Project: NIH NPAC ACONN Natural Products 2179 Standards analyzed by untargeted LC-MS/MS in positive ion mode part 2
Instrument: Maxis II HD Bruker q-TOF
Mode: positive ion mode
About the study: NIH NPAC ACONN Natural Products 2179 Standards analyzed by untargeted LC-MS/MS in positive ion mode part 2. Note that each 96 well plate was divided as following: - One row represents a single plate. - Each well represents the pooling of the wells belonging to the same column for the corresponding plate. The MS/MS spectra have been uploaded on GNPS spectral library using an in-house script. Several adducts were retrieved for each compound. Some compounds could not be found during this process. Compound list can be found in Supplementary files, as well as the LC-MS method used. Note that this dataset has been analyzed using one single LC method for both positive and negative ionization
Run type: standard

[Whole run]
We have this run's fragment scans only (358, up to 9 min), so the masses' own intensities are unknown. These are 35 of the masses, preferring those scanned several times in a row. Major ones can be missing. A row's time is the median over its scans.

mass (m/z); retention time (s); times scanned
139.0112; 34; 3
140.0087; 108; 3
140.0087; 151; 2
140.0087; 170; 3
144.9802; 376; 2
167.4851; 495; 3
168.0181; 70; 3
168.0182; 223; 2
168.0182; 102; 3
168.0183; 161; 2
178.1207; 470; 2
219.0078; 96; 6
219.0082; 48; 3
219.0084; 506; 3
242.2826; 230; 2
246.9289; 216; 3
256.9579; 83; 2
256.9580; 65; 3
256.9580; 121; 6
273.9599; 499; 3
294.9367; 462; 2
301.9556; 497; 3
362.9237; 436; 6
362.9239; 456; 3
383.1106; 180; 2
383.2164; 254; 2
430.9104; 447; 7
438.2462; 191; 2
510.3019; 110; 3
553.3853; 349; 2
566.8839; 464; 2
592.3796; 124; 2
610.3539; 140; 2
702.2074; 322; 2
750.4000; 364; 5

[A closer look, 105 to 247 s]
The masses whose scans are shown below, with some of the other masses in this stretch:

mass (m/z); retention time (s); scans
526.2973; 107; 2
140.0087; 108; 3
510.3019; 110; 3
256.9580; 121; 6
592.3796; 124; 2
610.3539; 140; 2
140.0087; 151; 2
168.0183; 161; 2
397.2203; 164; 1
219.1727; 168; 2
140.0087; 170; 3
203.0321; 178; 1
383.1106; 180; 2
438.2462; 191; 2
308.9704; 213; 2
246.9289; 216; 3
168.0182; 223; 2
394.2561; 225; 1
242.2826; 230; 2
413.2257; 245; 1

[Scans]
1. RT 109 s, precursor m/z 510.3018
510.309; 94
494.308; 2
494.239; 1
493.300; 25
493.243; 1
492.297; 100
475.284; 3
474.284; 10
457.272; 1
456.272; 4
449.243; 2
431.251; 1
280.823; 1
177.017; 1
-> Likely formula C27H43NO8 ([M+H]+, ion C27H44NO8+). Class: Steroids and steroid derivatives.
Structure candidates for C27H43NO8 [M+H]+, most likely first: 0.21 CC1CCC2N(C1)CC1C(C(O)C(O)C3(O)C1CC14OC5(O)C(O)CCC1(C)C5CC(O)C34)C2(C)O | 0.10 CC1CCC2N(C1)CC1C(C(O)C(O)C3(O)C1CCC14OC5(O)C(O)CCC1C5CC(O)C43)C2(C)O | 0.05 CC1CCC2N(C1)CC1C3(O)CC4(O)C(CCC5C(=O)C(O)CCC54C)C3(O)CC(O)C1(O)C2(C)O | 0.64 not listed

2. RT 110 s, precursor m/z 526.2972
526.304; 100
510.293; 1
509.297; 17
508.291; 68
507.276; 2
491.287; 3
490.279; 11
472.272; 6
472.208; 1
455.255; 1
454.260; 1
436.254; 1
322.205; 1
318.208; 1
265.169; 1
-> The ion is C27H44NO9+. Class: Steroids and steroid derivatives.
Structure candidates for C27H43NO9 [M+H]+, most likely first: 0.41 Protoverine, CC1CCC2N(C1)CC1C(C(O)C(O)C3(O)C1CC14OC5(O)C(O)CCC1(C)C5C(O)C(O)C34)C2(C)O | 0.59 not listed

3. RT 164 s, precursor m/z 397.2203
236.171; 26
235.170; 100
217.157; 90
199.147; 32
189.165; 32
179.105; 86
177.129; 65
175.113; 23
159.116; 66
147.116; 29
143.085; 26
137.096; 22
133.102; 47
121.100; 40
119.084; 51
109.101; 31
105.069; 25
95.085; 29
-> Likely formula C21H32O7 ([M+H]+, ion C21H33O7+).

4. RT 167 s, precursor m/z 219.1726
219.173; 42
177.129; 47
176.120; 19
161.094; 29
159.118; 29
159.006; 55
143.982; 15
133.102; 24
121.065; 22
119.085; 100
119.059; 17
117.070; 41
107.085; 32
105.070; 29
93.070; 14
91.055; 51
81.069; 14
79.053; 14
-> The ion is C15H23O+.

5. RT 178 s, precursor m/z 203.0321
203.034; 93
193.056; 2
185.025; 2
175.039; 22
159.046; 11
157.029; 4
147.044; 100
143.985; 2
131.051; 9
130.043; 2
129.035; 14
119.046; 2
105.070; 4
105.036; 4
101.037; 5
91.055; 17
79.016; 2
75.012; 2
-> Likely formula C11H6O4 ([M+H]+, ion C11H7O4+). Class: Coumarins and derivatives.

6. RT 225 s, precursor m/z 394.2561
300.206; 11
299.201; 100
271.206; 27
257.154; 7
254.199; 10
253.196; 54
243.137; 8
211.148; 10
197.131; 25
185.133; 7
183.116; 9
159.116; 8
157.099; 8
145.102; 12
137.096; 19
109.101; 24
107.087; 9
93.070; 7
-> Likely formula C22H32O5 ([M+NH4]+, ion C22H36NO5+).

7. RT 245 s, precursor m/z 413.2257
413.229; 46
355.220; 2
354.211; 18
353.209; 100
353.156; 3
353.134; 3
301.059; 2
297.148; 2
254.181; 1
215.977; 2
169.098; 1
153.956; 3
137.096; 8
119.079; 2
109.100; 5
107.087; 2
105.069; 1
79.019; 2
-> Likely formula C23H34O5 ([M+Na]+, ion C23H34NaO5+).
Structure candidates for C23H34O5 [M+Na]+, most likely first: 0.18 COC12CC3C(CC(OC(C)=O)C4C(C)(C)CCCC34C)C(C)C1=CC(=O)O2 | 0.11 COCC1C(=O)OC2C=C(C)CC(OC(C)=O)C=C(C)CCC=C(C)CCC21 | 0.71 not listed

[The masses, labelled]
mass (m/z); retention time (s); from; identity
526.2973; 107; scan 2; C27H44NO9+
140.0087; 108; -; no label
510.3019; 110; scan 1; probably C27H43NO8 [M+H]+
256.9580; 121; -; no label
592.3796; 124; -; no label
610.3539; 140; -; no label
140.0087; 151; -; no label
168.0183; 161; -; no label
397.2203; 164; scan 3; probably C21H32O7 [M+H]+
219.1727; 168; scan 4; C15H23O+
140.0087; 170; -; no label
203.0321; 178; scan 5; probably C11H6O4 [M+H]+
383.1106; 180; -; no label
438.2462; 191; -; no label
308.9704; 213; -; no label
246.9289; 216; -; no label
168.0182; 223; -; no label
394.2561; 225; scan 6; probably C22H32O5 [M+NH4]+
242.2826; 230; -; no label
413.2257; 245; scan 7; probably C23H34O5 [M+Na]+